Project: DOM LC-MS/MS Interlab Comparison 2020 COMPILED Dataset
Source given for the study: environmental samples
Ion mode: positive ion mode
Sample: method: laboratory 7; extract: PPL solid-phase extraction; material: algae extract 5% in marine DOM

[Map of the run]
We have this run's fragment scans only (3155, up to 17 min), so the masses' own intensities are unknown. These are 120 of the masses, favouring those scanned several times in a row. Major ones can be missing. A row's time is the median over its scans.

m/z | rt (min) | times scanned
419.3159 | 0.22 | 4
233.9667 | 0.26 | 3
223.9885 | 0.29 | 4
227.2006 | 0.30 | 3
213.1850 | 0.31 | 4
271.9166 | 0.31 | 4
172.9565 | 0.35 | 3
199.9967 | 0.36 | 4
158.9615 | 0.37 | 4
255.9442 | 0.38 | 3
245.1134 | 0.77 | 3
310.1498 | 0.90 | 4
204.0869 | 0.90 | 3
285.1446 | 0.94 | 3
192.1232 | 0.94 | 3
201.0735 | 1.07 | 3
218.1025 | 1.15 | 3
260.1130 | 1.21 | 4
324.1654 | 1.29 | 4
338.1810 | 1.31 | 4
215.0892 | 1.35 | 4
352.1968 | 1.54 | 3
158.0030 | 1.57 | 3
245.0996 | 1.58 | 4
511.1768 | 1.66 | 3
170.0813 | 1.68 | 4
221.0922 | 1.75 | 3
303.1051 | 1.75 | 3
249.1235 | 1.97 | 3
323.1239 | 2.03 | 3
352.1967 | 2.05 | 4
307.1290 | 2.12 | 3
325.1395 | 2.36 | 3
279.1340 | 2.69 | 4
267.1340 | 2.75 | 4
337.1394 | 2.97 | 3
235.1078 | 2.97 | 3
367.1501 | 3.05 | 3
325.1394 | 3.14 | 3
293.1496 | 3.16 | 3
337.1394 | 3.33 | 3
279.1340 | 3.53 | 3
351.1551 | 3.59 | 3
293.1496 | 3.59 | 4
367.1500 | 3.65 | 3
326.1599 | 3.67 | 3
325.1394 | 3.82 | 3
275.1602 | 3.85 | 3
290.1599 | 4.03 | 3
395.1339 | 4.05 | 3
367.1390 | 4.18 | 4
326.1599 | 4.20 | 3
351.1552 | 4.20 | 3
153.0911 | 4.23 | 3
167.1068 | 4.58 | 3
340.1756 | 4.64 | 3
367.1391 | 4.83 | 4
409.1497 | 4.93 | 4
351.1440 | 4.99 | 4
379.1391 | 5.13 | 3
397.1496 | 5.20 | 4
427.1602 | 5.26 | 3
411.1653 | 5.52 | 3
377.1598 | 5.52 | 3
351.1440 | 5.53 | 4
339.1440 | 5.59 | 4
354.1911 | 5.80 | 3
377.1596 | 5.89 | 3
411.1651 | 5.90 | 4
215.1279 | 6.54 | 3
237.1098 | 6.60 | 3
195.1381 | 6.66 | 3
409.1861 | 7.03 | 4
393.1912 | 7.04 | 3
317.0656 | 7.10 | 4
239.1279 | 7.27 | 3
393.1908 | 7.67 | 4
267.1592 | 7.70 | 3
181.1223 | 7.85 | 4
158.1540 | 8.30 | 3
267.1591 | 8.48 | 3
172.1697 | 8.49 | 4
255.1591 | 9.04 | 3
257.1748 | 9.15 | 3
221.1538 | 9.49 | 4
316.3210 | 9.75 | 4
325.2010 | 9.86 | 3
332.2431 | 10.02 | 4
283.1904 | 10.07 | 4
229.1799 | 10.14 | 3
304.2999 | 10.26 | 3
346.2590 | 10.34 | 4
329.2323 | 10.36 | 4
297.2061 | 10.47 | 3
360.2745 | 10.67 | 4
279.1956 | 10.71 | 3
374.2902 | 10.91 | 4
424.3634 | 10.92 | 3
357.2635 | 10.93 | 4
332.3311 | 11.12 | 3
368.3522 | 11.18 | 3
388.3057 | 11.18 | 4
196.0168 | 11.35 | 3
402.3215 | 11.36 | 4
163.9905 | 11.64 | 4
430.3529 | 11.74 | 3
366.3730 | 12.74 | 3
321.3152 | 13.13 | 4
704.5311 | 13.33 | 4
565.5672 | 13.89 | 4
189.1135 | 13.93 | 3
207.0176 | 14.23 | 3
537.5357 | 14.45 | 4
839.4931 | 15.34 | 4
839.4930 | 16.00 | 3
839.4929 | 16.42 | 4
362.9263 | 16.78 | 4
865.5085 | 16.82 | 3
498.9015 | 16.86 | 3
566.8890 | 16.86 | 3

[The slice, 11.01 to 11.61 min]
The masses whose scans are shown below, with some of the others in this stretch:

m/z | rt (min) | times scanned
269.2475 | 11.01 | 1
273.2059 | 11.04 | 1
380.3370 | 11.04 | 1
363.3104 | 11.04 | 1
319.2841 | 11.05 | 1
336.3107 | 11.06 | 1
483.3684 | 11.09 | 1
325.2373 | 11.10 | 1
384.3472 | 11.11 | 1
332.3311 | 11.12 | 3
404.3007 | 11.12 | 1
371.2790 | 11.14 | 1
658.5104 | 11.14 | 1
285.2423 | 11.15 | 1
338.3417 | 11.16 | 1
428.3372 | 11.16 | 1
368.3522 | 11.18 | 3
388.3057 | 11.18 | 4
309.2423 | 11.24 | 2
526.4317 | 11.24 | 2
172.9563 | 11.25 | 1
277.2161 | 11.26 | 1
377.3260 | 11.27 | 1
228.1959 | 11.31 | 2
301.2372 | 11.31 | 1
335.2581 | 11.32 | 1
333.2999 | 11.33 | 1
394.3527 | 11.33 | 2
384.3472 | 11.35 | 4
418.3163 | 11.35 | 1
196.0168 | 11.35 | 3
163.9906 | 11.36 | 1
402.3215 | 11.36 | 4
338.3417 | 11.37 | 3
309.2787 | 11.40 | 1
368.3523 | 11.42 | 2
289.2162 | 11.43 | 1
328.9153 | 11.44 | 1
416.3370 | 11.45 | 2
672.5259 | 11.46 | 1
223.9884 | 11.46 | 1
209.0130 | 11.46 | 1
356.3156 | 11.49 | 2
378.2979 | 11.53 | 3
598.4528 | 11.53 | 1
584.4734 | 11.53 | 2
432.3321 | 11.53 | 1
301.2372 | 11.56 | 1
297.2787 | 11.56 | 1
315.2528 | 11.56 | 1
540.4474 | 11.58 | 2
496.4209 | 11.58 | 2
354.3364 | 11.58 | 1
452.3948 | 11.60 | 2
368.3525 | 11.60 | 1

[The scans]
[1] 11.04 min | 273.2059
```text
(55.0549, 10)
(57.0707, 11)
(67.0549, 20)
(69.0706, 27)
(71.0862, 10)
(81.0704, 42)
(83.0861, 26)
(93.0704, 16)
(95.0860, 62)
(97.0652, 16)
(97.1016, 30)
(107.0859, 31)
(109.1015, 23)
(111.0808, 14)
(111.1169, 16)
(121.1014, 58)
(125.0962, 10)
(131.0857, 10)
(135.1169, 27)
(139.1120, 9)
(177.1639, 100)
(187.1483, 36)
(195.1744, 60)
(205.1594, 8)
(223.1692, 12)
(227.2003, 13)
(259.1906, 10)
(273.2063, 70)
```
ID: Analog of methyl (2E,6E,10R)-10,11-dihydroxy-3,7,11-trimethyldodeca-2,6-dienoate (COC(=O)C=C(C)CCC=C(C)CCC(O)C(C)(C)O); mass difference -12.0000, -C. Formula C15H28O4, [M+H]+. The link is tentative.
Assigned peaks:
  55.0549: C4H7+
  57.0707: C4H9+
  67.0549: C5H7+
  69.0706: C5H9+
  71.0862: C5H11+
  81.0704: C6H9+
  83.0861: C6H11+
  93.0704: C7H9+
  95.0860: C7H11+
  97.0652: C6H9O+
  97.1016: C7H13+
  107.0859: C8H11+
  109.1015: C8H13+
  111.0808: C7H11O+
  111.1169: C8H15+
  121.1014: C9H13+
  125.0962: C8H13O+
  131.0857: C10H11+
  135.1169: C10H15+
  177.1639: C13H21+
  187.1483: C14H19+
  195.1744: C13H23O+
  205.1594: C14H21O+
  223.1692: C14H23O2+
  273.2063: precursor

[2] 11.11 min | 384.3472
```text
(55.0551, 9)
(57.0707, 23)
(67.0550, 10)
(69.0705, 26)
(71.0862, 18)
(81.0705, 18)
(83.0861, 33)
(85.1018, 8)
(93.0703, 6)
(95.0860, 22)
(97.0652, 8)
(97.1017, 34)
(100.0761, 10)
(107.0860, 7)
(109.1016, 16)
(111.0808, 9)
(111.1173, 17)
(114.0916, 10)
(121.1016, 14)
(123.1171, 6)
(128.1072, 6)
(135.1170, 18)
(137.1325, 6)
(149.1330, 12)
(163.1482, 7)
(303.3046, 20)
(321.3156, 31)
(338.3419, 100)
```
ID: Ion C23H46NO3+, likely [M+H]+ of C23H45NO3; structure open.
Candidates for C23H45NO3 [M+H]+, with the chance of each:
  23-amino-23-oxotricosanoic acid, NC(=O)CCCCCCCCCCCCCCCCCCCCCC(=O)O (0.14)
  none of these (0.86)
Assigned peaks:
  55.0551: C4H7+
  57.0707: C4H9+
  67.0550: C5H7+
  69.0705: C5H9+
  71.0862: C5H11+
  81.0705: C6H9+
  83.0861: C6H11+
  85.1018: C6H13+
  93.0703: C7H9+
  95.0860: C7H11+
  97.0652: C6H9O+
  97.1017: C7H13+
  100.0761: C5H10NO+
  107.0860: C8H11+
  109.1016: C8H13+
  111.0808: C7H11O+
  111.1173: C8H15+
  114.0916: C6H12NO+
  121.1016: C9H13+
  123.1171: C9H15+
  128.1072: C7H14NO+
  135.1170: C10H15+
  137.1325: C10H17+
  149.1330: C11H17+
  163.1482: C12H19+
  321.3156: C22H41O+
  338.3419: C22H44NO+

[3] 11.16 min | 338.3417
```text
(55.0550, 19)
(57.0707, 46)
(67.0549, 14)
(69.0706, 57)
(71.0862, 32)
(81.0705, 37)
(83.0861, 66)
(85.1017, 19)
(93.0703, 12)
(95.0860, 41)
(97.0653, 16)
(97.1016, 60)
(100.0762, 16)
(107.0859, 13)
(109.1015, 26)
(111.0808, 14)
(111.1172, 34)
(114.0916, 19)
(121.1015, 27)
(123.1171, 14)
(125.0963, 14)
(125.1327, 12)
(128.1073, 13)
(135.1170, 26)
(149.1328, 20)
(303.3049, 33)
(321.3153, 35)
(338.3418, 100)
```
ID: Composition C22H44NO+; not identified further. Class: Fatty Acyls.
Assigned peaks:
  55.0550: C4H7+
  57.0707: C4H9+
  67.0549: C5H7+
  69.0706: C5H9+
  71.0862: C5H11+
  81.0705: C6H9+
  83.0861: C6H11+
  85.1017: C6H13+
  93.0703: C7H9+
  95.0860: C7H11+
  97.0653: C6H9O+
  97.1016: C7H13+
  100.0762: C5H10NO+
  107.0859: C8H11+
  109.1015: C8H13+
  111.0808: C7H11O+
  111.1172: C8H15+
  114.0916: C6H12NO+
  121.1015: C9H13+
  123.1171: C9H15+
  125.0963: C8H13O+
  125.1327: C9H17+
  128.1073: C7H14NO+
  135.1170: C10H15+
  149.1328: C11H17+
  303.3049: C22H39+
  321.3153: C22H41O+
  338.3418: precursor

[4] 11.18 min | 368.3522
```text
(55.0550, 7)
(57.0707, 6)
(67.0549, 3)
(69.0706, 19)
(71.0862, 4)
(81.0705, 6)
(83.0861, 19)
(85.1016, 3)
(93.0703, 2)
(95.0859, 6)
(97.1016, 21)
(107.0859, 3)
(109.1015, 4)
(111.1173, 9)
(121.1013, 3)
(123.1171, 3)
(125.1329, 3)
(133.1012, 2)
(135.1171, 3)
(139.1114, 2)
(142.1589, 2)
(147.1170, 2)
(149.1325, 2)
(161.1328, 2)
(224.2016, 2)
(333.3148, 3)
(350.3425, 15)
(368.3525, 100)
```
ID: Composition C23H46NO2+; not identified further. Class: Fatty Acyls.
Assigned peaks:
  55.0550: C4H7+
  57.0707: C4H9+
  67.0549: C5H7+
  69.0706: C5H9+
  71.0862: C5H11+
  81.0705: C6H9+
  83.0861: C6H11+
  85.1016: C6H13+
  93.0703: C7H9+
  95.0859: C7H11+
  97.1016: C7H13+
  107.0859: C8H11+
  109.1015: C8H13+
  111.1173: C8H15+
  121.1013: C9H13+
  123.1171: C9H15+
  125.1329: C9H17+
  133.1012: C10H13+
  135.1171: C10H15+
  139.1114: C9H15O+
  142.1589: C9H20N+
  147.1170: C11H15+
  149.1325: C11H17+
  161.1328: C12H17+
  224.2016: C14H26NO+
  350.3425: C23H44NO+
  368.3525: precursor

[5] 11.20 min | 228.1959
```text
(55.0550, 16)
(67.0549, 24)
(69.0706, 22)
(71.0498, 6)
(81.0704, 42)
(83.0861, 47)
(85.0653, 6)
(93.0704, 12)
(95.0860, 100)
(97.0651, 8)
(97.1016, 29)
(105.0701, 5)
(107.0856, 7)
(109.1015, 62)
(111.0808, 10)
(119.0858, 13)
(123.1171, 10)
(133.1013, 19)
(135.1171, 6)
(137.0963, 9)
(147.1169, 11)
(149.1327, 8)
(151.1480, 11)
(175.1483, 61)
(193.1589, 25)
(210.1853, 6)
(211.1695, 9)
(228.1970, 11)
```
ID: Composition C13H26NO2+; not identified further. Class: Fatty Acyls.
Assigned peaks:
  55.0550: C4H7+
  67.0549: C5H7+
  69.0706: C5H9+
  71.0498: C4H7O+
  81.0704: C6H9+
  83.0861: C6H11+
  85.0653: C5H9O+
  93.0704: C7H9+
  95.0860: C7H11+
  97.0651: C6H9O+
  97.1016: C7H13+
  105.0701: C8H9+
  107.0856: C8H11+
  109.1015: C8H13+
  111.0808: C7H11O+
  119.0858: C9H11+
  123.1171: C9H15+
  133.1013: C10H13+
  135.1171: C10H15+
  147.1169: C11H15+
  149.1327: C11H17+
  151.1480: C11H19+
  175.1483: C13H19+
  193.1589: C13H21O+
  210.1853: C13H24NO+
  211.1695: C13H23O2+
  228.1970: precursor

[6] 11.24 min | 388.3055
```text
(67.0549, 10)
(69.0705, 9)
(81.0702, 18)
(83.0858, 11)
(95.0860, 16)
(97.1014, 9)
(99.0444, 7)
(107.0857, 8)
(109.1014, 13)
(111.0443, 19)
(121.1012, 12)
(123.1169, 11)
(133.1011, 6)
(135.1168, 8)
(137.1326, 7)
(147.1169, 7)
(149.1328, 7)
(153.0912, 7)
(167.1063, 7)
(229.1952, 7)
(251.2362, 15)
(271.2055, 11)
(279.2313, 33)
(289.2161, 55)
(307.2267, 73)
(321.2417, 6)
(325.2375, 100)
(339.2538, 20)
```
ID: Ion C21H42NO5+, likely [M+NH4]+ of C21H38O5; structure open.
Assigned peaks:
  67.0549: C5H7+
  69.0705: C5H9+
  81.0702: C6H9+
  83.0858: C6H11+
  95.0860: C7H11+
  97.1014: C7H13+
  99.0444: C5H7O2+
  107.0857: C8H11+
  109.1014: C8H13+
  111.0443: C6H7O2+
  121.1012: C9H13+
  123.1169: C9H15+
  133.1011: C10H13+
  135.1168: C10H15+
  137.1326: C10H17+
  147.1169: C11H15+
  149.1328: C11H17+
  153.0912: C9H13O2+
  167.1063: C10H15O2+
  271.2055: C19H27O+
  325.2375: C19H33O4+
  339.2538: C20H35O4+

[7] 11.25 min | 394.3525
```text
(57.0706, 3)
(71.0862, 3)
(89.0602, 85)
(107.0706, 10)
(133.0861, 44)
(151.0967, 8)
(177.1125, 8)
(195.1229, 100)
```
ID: Ion C21H48NO5+, likely [M+NH4]+ of C21H44O5; structure open. Class: Organooxygen compounds.
Candidates for C21H44O5 [M+NH4]+, with the chance of each:
  2-[2-[2-(2-tridecoxyethoxy)ethoxy]ethoxy]ethanol, CCCCCCCCCCCCCOCCOCCOCCOCCO (0.13)
  2-[2-[2-(2-tridecan-7-yloxyethoxy)ethoxy]ethoxy]ethanol, CCCCCCC(CCCCCC)OCCOCCOCCOCCO (0.06)
  CCCCCCCCCCCC(C)OCCOCCOCCOCCO (in silico) (0.04)
  none of these (0.77)
Assigned peaks:
  107.0706: C4H11O3+
  151.0967: C6H15O4+
  195.1229: C8H19O5+

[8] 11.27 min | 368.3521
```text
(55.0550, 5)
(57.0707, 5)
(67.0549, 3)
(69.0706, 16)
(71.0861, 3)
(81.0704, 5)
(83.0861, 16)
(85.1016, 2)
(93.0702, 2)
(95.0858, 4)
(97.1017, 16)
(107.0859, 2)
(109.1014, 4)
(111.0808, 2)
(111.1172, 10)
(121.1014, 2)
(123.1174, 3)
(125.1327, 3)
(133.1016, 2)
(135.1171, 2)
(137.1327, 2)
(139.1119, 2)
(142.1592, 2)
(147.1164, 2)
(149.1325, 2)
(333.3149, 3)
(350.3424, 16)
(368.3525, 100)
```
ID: Composition C23H46NO2+; not identified further. Class: Fatty Acyls.
Assigned peaks:
  55.0550: C4H7+
  57.0707: C4H9+
  67.0549: C5H7+
  69.0706: C5H9+
  71.0861: C5H11+
  81.0704: C6H9+
  83.0861: C6H11+
  85.1016: C6H13+
  93.0702: C7H9+
  95.0858: C7H11+
  97.1017: C7H13+
  107.0859: C8H11+
  109.1014: C8H13+
  111.0808: C7H11O+
  111.1172: C8H15+
  121.1014: C9H13+
  123.1174: C9H15+
  125.1327: C9H17+
  133.1016: C10H13+
  135.1171: C10H15+
  137.1327: C10H17+
  139.1119: C9H15O+
  142.1592: C9H20N+
  147.1164: C11H15+
  149.1325: C11H17+
  350.3424: C23H44NO+
  368.3525: precursor

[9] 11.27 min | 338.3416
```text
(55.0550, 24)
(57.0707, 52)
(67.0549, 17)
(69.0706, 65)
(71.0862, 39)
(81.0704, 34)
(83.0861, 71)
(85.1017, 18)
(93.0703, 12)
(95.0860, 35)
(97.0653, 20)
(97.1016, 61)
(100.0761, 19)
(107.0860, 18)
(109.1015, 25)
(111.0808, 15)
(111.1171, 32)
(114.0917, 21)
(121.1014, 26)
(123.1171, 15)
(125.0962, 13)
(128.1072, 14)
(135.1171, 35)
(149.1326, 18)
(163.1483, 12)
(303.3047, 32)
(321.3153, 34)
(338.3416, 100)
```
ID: Composition C22H44NO+; not identified further. Class: Fatty Acyls.
Assigned peaks:
  55.0550: C4H7+
  57.0707: C4H9+
  67.0549: C5H7+
  69.0706: C5H9+
  71.0862: C5H11+
  81.0704: C6H9+
  83.0861: C6H11+
  85.1017: C6H13+
  93.0703: C7H9+
  95.0860: C7H11+
  97.0653: C6H9O+
  97.1016: C7H13+
  100.0761: C5H10NO+
  107.0860: C8H11+
  109.1015: C8H13+
  111.0808: C7H11O+
  111.1171: C8H15+
  114.0917: C6H12NO+
  121.1014: C9H13+
  123.1171: C9H15+
  125.0962: C8H13O+
  128.1072: C7H14NO+
  135.1171: C10H15+
  149.1326: C11H17+
  163.1483: C12H19+
  303.3047: C22H39+
  321.3153: C22H41O+
  338.3416: precursor

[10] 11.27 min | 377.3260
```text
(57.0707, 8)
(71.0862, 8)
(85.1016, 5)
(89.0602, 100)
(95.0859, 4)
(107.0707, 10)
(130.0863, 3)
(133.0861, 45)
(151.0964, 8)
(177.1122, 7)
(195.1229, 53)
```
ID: Appears at about the same time as scan 7, and the two masses fit one molecule, C21H44O5, as [M+NH4]+ there and [M+H]+ here. [M+H]+ of C21H44O5; a weak lead is 2-[2-[2-(2-tridecoxyethoxy)ethoxy]ethoxy]ethanol, CCCCCCCCCCCCCOCCOCCOCCOCCO or something close to it. Class: Organooxygen compounds.
Assigned peaks:
  57.0707: C4H9+
  71.0862: C5H11+
  85.1016: C6H13+
  107.0707: C4H11O3+
  151.0964: C6H15O4+
  195.1229: C8H19O5+

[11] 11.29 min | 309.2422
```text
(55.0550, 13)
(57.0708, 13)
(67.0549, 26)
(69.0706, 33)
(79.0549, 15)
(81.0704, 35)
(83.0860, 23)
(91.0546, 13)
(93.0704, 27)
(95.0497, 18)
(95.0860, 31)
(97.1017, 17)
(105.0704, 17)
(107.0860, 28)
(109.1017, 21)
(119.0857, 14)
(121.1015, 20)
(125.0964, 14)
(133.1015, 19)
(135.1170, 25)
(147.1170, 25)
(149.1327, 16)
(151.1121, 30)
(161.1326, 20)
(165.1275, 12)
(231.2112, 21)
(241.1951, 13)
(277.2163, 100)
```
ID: Composition C19H33O3+; not identified further. Class: Fatty Acyls.
Assigned peaks:
  55.0550: C4H7+
  57.0708: C4H9+
  67.0549: C5H7+
  69.0706: C5H9+
  79.0549: C6H7+
  81.0704: C6H9+
  83.0860: C6H11+
  91.0546: C7H7+
  93.0704: C7H9+
  95.0497: C6H7O+
  95.0860: C7H11+
  97.1017: C7H13+
  105.0704: C8H9+
  107.0860: C8H11+
  109.1017: C8H13+
  119.0857: C9H11+
  121.1015: C9H13+
  125.0964: C8H13O+
  133.1015: C10H13+
  135.1170: C10H15+
  147.1170: C11H15+
  149.1327: C11H17+
  151.1121: C10H15O+
  161.1326: C12H17+
  165.1275: C11H17O+
  231.2112: C17H27+
  241.1951: C18H25+
  277.2163: C18H29O2+

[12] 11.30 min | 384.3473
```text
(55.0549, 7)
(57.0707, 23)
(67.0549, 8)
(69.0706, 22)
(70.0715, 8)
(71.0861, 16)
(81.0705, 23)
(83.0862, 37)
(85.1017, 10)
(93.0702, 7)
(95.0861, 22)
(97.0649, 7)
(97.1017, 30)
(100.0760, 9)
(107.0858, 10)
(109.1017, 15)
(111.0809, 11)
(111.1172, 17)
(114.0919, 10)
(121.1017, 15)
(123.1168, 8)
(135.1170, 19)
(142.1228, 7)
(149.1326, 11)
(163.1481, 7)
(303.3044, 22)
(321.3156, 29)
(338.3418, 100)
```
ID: Ion C23H46NO3+, likely [M+H]+ of C23H45NO3; structure open.
Candidates for C23H45NO3 [M+H]+, with the chance of each:
  23-amino-23-oxotricosanoic acid, NC(=O)CCCCCCCCCCCCCCCCCCCCCC(=O)O (0.14)
  none of these (0.86)
Assigned peaks:
  55.0549: C4H7+
  57.0707: C4H9+
  67.0549: C5H7+
  69.0706: C5H9+
  71.0861: C5H11+
  81.0705: C6H9+
  83.0862: C6H11+
  85.1017: C6H13+
  93.0702: C7H9+
  95.0861: C7H11+
  97.0649: C6H9O+
  97.1017: C7H13+
  100.0760: C5H10NO+
  107.0858: C8H11+
  109.1017: C8H13+
  111.0809: C7H11O+
  111.1172: C8H15+
  114.0919: C6H12NO+
  121.1017: C9H13+
  123.1168: C9H15+
  135.1170: C10H15+
  142.1228: C8H16NO+
  149.1326: C11H17+
  163.1481: C12H19+
  321.3156: C22H41O+
  338.3418: C22H44NO+

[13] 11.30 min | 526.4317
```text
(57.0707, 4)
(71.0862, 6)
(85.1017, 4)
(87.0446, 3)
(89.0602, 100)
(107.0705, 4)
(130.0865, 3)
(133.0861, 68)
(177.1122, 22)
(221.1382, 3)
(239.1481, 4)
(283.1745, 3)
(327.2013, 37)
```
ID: Ion C27H60NO8+, likely [M+NH4]+ of C27H56O8; structure open. Class: Organooxygen compounds.
Candidates for C27H56O8 [M+NH4]+, with the chance of each:
  CCCCCCCCCCCCCOCCOCCOCCOCCOCCOCCOCCO (0.19)
  CCCCCCCCCCCC(C)OCCOCCOCCOCCOCCOCCOCCO (in silico) (0.10)
  none of these (0.71)
Assigned peaks:
  57.0707: C4H9+
  71.0862: C5H11+
  85.1017: C6H13+

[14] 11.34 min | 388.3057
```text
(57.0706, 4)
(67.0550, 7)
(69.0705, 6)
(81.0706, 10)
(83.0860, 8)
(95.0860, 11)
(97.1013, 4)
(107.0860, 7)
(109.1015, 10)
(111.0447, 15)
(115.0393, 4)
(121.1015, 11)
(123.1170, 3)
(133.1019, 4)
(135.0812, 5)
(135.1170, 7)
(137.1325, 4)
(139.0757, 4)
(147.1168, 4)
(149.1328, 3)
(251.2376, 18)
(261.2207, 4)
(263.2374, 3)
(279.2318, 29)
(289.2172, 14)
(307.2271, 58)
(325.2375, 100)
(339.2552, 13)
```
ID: Ion C21H42NO5+, likely [M+NH4]+ of C21H38O5; structure open.
Assigned peaks:
  67.0550: C5H7+
  69.0705: C5H9+
  81.0706: C6H9+
  83.0860: C6H11+
  95.0860: C7H11+
  107.0860: C8H11+
  109.1015: C8H13+
  111.0447: C6H7O2+
  115.0393: C5H7O3+
  121.1015: C9H13+
  135.0812: C9H11O+
  135.1170: C10H15+
  147.1168: C11H15+
  251.2376: C17H31O+
  279.2318: C18H31O2+
  289.2172: C19H29O2+
  307.2271: C19H31O3+
  325.2375: C19H33O4+

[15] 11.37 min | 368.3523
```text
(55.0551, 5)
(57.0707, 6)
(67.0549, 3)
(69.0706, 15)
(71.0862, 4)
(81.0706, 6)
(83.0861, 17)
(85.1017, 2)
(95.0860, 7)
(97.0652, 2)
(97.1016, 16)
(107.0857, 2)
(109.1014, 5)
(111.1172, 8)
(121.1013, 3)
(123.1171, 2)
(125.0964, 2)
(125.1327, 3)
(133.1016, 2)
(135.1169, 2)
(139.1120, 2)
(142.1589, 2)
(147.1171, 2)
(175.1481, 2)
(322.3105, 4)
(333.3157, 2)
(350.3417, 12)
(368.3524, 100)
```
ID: Composition C23H46NO2+; not identified further. Class: Fatty Acyls.
Assigned peaks:
  55.0551: C4H7+
  57.0707: C4H9+
  67.0549: C5H7+
  69.0706: C5H9+
  71.0862: C5H11+
  81.0706: C6H9+
  83.0861: C6H11+
  85.1017: C6H13+
  95.0860: C7H11+
  97.0652: C6H9O+
  97.1016: C7H13+
  107.0857: C8H11+
  109.1014: C8H13+
  111.1172: C8H15+
  121.1013: C9H13+
  123.1171: C9H15+
  125.0964: C8H13O+
  125.1327: C9H17+
  133.1016: C10H13+
  135.1169: C10H15+
  139.1120: C9H15O+
  142.1589: C9H20N+
  147.1171: C11H15+
  175.1481: C13H19+
  322.3105: C21H40NO+
  333.3157: C23H41O+
  368.3524: precursor

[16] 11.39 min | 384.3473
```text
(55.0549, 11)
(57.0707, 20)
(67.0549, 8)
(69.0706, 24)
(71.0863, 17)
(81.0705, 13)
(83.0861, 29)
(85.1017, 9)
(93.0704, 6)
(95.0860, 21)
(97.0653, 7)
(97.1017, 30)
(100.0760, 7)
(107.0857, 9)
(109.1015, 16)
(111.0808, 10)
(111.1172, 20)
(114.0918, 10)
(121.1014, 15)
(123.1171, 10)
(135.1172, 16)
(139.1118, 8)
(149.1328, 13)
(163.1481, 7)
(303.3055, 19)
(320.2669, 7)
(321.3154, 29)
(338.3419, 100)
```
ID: Ion C23H46NO3+, likely [M+H]+ of C23H45NO3; structure open.
Candidates for C23H45NO3 [M+H]+, with the chance of each:
  23-amino-23-oxotricosanoic acid, NC(=O)CCCCCCCCCCCCCCCCCCCCCC(=O)O (0.14)
  none of these (0.86)
Assigned peaks:
  55.0549: C4H7+
  57.0707: C4H9+
  67.0549: C5H7+
  69.0706: C5H9+
  71.0863: C5H11+
  81.0705: C6H9+
  83.0861: C6H11+
  85.1017: C6H13+
  93.0704: C7H9+
  95.0860: C7H11+
  97.0653: C6H9O+
  97.1017: C7H13+
  100.0760: C5H10NO+
  107.0857: C8H11+
  109.1015: C8H13+
  111.0808: C7H11O+
  111.1172: C8H15+
  114.0918: C6H12NO+
  121.1014: C9H13+
  123.1171: C9H15+
  135.1172: C10H15+
  139.1118: C9H15O+
  149.1328: C11H17+
  163.1481: C12H19+
  303.3055: C22H39+
  321.3154: C22H41O+
  338.3419: C22H44NO+

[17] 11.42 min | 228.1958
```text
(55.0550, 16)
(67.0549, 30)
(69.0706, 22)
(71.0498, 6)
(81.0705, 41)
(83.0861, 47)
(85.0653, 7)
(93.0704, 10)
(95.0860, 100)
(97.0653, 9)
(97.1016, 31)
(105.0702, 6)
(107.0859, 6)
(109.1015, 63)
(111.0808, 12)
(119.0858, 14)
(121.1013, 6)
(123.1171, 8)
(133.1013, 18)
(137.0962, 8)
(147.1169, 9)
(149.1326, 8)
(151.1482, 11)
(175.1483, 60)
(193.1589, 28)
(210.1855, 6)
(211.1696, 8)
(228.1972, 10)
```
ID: Composition C13H26NO2+; not identified further. Class: Fatty Acyls.
Assigned peaks:
  55.0550: C4H7+
  67.0549: C5H7+
  69.0706: C5H9+
  71.0498: C4H7O+
  81.0705: C6H9+
  83.0861: C6H11+
  85.0653: C5H9O+
  93.0704: C7H9+
  95.0860: C7H11+
  97.0653: C6H9O+
  97.1016: C7H13+
  105.0702: C8H9+
  107.0859: C8H11+
  109.1015: C8H13+
  111.0808: C7H11O+
  119.0858: C9H11+
  121.1013: C9H13+
  123.1171: C9H15+
  133.1013: C10H13+
  147.1169: C11H15+
  149.1326: C11H17+
  151.1482: C11H19+
  175.1483: C13H19+
  193.1589: C13H21O+
  210.1855: C13H24NO+
  211.1696: C13H23O2+
  228.1972: precursor

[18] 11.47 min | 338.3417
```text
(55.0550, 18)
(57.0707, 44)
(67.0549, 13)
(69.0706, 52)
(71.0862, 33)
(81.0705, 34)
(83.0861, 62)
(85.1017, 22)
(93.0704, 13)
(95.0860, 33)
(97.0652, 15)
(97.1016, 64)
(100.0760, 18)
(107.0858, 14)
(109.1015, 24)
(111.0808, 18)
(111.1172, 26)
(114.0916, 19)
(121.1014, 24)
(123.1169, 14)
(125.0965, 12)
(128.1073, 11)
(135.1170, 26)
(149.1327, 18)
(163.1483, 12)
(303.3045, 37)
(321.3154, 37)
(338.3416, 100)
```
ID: Composition C22H44NO+; not identified further. Class: Fatty Acyls.
Assigned peaks:
  55.0550: C4H7+
  57.0707: C4H9+
  67.0549: C5H7+
  69.0706: C5H9+
  71.0862: C5H11+
  81.0705: C6H9+
  83.0861: C6H11+
  85.1017: C6H13+
  93.0704: C7H9+
  95.0860: C7H11+
  97.0652: C6H9O+
  97.1016: C7H13+
  100.0760: C5H10NO+
  107.0858: C8H11+
  109.1015: C8H13+
  111.0808: C7H11O+
  111.1172: C8H15+
  114.0916: C6H12NO+
  121.1014: C9H13+
  123.1169: C9H15+
  125.0965: C8H13O+
  128.1073: C7H14NO+
  135.1170: C10H15+
  149.1327: C11H17+
  163.1483: C12H19+
  321.3154: C22H41O+
  338.3416: precursor

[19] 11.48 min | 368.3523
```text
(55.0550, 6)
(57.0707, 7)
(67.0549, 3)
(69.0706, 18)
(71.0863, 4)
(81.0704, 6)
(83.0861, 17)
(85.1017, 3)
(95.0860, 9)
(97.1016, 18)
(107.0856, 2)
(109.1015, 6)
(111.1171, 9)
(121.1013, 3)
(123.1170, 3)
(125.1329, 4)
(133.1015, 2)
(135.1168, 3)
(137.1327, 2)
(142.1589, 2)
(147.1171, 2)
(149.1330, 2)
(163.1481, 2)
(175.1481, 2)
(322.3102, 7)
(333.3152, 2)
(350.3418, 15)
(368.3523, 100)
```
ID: Composition C23H46NO2+; not identified further. Class: Fatty Acyls.
Assigned peaks:
  55.0550: C4H7+
  57.0707: C4H9+
  67.0549: C5H7+
  69.0706: C5H9+
  71.0863: C5H11+
  81.0704: C6H9+
  83.0861: C6H11+
  85.1017: C6H13+
  95.0860: C7H11+
  97.1016: C7H13+
  107.0856: C8H11+
  109.1015: C8H13+
  111.1171: C8H15+
  121.1013: C9H13+
  123.1170: C9H15+
  125.1329: C9H17+
  133.1015: C10H13+
  135.1168: C10H15+
  137.1327: C10H17+
  142.1589: C9H20N+
  147.1171: C11H15+
  149.1330: C11H17+
  163.1481: C12H19+
  175.1481: C13H19+
  368.3523: precursor

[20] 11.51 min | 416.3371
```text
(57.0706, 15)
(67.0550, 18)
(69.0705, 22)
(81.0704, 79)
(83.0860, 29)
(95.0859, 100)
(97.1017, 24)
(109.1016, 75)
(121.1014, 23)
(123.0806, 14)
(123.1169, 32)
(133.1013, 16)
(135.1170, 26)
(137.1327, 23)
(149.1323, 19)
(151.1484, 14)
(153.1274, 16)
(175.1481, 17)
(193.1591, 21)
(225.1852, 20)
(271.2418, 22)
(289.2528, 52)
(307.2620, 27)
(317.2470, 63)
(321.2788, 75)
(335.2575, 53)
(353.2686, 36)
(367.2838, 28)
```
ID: Ion C23H46NO5+, likely [M+NH4]+ of C23H42O5; structure open.
Assigned peaks:
  57.0706: C4H9+
  67.0550: C5H7+
  69.0705: C5H9+
  81.0704: C6H9+
  83.0860: C6H11+
  95.0859: C7H11+
  97.1017: C7H13+
  109.1016: C8H13+
  121.1014: C9H13+
  123.0806: C8H11O+
  123.1169: C9H15+
  133.1013: C10H13+
  135.1170: C10H15+
  137.1327: C10H17+
  149.1323: C11H17+
  151.1484: C11H19+
  153.1274: C10H17O+
  175.1481: C13H19+
  193.1591: C13H21O+
  225.1852: C14H25O2+
  289.2528: C20H33O+

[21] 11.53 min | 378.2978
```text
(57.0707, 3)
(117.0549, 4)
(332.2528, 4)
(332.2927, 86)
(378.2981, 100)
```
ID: Composition C21H41NNaO3+; not identified further.
Assigned peaks:
  117.0549: C5H9O3+
  332.2927: C20H39NNaO+
  378.2981: precursor

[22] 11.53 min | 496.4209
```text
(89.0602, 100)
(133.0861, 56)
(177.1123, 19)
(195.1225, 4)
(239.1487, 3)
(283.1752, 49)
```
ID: Ion C26H58NO7+, likely [M+NH4]+ of C26H54O7; structure open. Class: Organooxygen compounds.
Assigned peaks:
  283.1752: C12H27O7+

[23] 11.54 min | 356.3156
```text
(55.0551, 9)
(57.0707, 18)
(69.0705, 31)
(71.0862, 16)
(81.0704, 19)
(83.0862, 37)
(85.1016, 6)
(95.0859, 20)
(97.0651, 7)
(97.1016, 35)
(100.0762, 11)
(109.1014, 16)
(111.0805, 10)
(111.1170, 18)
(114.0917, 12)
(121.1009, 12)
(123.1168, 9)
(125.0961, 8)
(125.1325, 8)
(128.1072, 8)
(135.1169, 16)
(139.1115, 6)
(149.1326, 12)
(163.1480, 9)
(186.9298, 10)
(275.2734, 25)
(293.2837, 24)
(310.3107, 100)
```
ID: Composition C21H42NO3+; not identified further.
Assigned peaks:
  55.0551: C4H7+
  57.0707: C4H9+
  69.0705: C5H9+
  71.0862: C5H11+
  81.0704: C6H9+
  83.0862: C6H11+
  85.1016: C6H13+
  95.0859: C7H11+
  97.0651: C6H9O+
  97.1016: C7H13+
  100.0762: C5H10NO+
  109.1014: C8H13+
  111.0805: C7H11O+
  111.1170: C8H15+
  114.0917: C6H12NO+
  121.1009: C9H13+
  123.1168: C9H15+
  125.0961: C8H13O+
  125.1325: C9H17+
  128.1072: C7H14NO+
  135.1169: C10H15+
  139.1115: C9H15O+
  149.1326: C11H17+
  163.1480: C12H19+
  275.2734: C20H35+
  310.3107: C20H40NO+

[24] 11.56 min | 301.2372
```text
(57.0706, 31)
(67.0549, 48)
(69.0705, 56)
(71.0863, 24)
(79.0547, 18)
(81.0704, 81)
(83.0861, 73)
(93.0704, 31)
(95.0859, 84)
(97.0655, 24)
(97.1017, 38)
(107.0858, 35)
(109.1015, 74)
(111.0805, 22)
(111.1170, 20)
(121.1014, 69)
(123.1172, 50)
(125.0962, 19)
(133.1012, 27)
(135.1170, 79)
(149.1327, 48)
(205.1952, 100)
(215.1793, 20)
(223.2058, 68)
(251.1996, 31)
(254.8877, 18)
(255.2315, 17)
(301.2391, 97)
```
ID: Composition C17H33O4+; not identified further.
Assigned peaks:
  57.0706: C4H9+
  67.0549: C5H7+
  69.0705: C5H9+
  71.0863: C5H11+
  79.0547: C6H7+
  81.0704: C6H9+
  83.0861: C6H11+
  93.0704: C7H9+
  95.0859: C7H11+
  97.0655: C6H9O+
  97.1017: C7H13+
  107.0858: C8H11+
  109.1015: C8H13+
  111.0805: C7H11O+
  111.1170: C8H15+
  121.1014: C9H13+
  123.1172: C9H15+
  125.0962: C8H13O+
  133.1012: C10H13+
  135.1170: C10H15+
  149.1327: C11H17+
  205.1952: C15H25+
  215.1793: C16H23+
  223.2058: C15H27O+
  301.2391: precursor

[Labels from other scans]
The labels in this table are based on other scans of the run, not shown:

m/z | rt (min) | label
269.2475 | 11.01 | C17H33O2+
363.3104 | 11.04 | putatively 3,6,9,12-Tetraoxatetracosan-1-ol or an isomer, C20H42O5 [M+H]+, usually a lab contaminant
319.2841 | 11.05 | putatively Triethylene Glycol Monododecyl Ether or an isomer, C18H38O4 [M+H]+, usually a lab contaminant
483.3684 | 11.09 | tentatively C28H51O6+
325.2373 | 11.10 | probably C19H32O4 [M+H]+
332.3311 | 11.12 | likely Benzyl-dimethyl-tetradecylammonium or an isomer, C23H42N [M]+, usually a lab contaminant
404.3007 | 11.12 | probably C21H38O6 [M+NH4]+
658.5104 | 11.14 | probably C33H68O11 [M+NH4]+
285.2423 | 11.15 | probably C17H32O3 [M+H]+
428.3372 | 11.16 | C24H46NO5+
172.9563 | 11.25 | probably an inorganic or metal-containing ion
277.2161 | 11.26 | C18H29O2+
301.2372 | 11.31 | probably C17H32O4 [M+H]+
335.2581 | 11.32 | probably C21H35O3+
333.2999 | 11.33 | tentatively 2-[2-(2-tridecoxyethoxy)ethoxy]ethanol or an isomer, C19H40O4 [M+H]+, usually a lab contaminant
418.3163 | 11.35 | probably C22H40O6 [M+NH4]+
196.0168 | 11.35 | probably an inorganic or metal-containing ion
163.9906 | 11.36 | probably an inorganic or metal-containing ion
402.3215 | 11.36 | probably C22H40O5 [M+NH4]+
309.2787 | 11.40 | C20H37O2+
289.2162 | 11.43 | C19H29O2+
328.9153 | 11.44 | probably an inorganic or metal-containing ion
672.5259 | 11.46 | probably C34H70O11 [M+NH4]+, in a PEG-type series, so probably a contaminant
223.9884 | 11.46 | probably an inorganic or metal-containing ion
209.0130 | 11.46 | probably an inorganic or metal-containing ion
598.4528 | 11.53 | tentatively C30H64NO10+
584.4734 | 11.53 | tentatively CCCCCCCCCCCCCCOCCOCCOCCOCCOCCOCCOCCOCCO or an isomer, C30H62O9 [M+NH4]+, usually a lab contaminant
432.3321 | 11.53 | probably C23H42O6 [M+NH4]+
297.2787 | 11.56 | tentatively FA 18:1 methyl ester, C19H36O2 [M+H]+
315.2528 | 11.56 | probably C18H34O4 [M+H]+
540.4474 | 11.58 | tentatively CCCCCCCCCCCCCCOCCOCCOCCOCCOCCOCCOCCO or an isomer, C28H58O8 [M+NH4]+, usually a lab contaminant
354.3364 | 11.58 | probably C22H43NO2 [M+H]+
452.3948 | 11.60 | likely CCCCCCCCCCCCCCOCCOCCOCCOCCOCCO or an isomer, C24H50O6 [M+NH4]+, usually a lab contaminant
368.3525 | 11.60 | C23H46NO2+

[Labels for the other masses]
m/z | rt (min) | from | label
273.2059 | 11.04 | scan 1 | probably C15H28O4 [M+H]+
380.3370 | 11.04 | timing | probably [M+NH4]+ of the molecule that gives 363.3104 (putatively 3,6,9,12-Tetraoxatetracosan-1-ol or an isomer), usually a lab contaminant
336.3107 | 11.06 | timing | probably [M+NH4]+ of the molecule that gives 319.2841 (putatively Triethylene Glycol Monododecyl Ether or an isomer), usually a lab contaminant
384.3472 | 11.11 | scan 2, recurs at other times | probably C23H45NO3 [M+H]+ (perhaps background, or a peak's tail)
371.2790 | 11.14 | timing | probably [M+H]+ of the molecule that gives 388.3057 (C21H38O5)
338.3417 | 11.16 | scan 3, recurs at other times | C22H44NO+ (perhaps background, or a peak's tail)
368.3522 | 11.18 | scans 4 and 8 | C23H46NO2+
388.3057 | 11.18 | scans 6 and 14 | probably C21H38O5 [M+NH4]+
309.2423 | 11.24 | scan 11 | C19H33O3+
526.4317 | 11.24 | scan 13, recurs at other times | probably C27H56O8 [M+NH4]+ (perhaps background, or a peak's tail)
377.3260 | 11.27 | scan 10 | tentatively 2-[2-[2-(2-tridecoxyethoxy)ethoxy]ethoxy]ethanol or an isomer, C21H44O5 [M+H]+, usually a lab contaminant
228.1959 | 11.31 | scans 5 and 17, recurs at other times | C13H26NO2+ (perhaps background, or a peak's tail)
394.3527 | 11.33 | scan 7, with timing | probably [M+NH4]+ of the molecule that gives 377.3260 (C21H44O5), usually a lab contaminant
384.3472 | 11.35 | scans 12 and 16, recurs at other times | probably C23H45NO3 [M+H]+ (perhaps background, or a peak's tail)
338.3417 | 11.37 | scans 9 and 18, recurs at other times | C22H44NO+ (perhaps background, or a peak's tail)
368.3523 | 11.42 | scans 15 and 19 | C23H46NO2+
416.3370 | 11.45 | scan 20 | probably C23H42O5 [M+NH4]+
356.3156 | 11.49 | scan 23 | C21H42NO3+
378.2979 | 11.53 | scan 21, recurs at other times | C21H41NNaO3+ (perhaps background, or a peak's tail)
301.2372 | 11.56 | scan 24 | C17H33O4+
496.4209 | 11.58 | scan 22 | probably C26H54O7 [M+NH4]+, in a PEG-type series, so probably a contaminant

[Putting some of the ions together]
- At 11.04 min, 2 masses probably come from one molecule, putatively 3,6,9,12-Tetraoxatetracosan-1-ol or an isomer (C20H42O5), usually a lab contaminant: 363.3104 [M+H]+ and 380.3370 [M+NH4]+.
- At 11.05 min, 2 masses probably come from one molecule, putatively Triethylene Glycol Monododecyl Ether or an isomer (C18H38O4), usually a lab contaminant: 319.2841 [M+H]+ and 336.3107 [M+NH4]+.
- At 11.18 min, 2 masses probably come from one molecule, C21H38O5: 388.3057 [M+NH4]+ and 371.2790 [M+H]+.
- At 11.27 min, 2 masses probably come from one molecule, tentatively 2-[2-[2-(2-tridecoxyethoxy)ethoxy]ethoxy]ethanol or an isomer (C21H44O5), usually a lab contaminant: 377.3260 [M+H]+ and 394.3527 [M+NH4]+.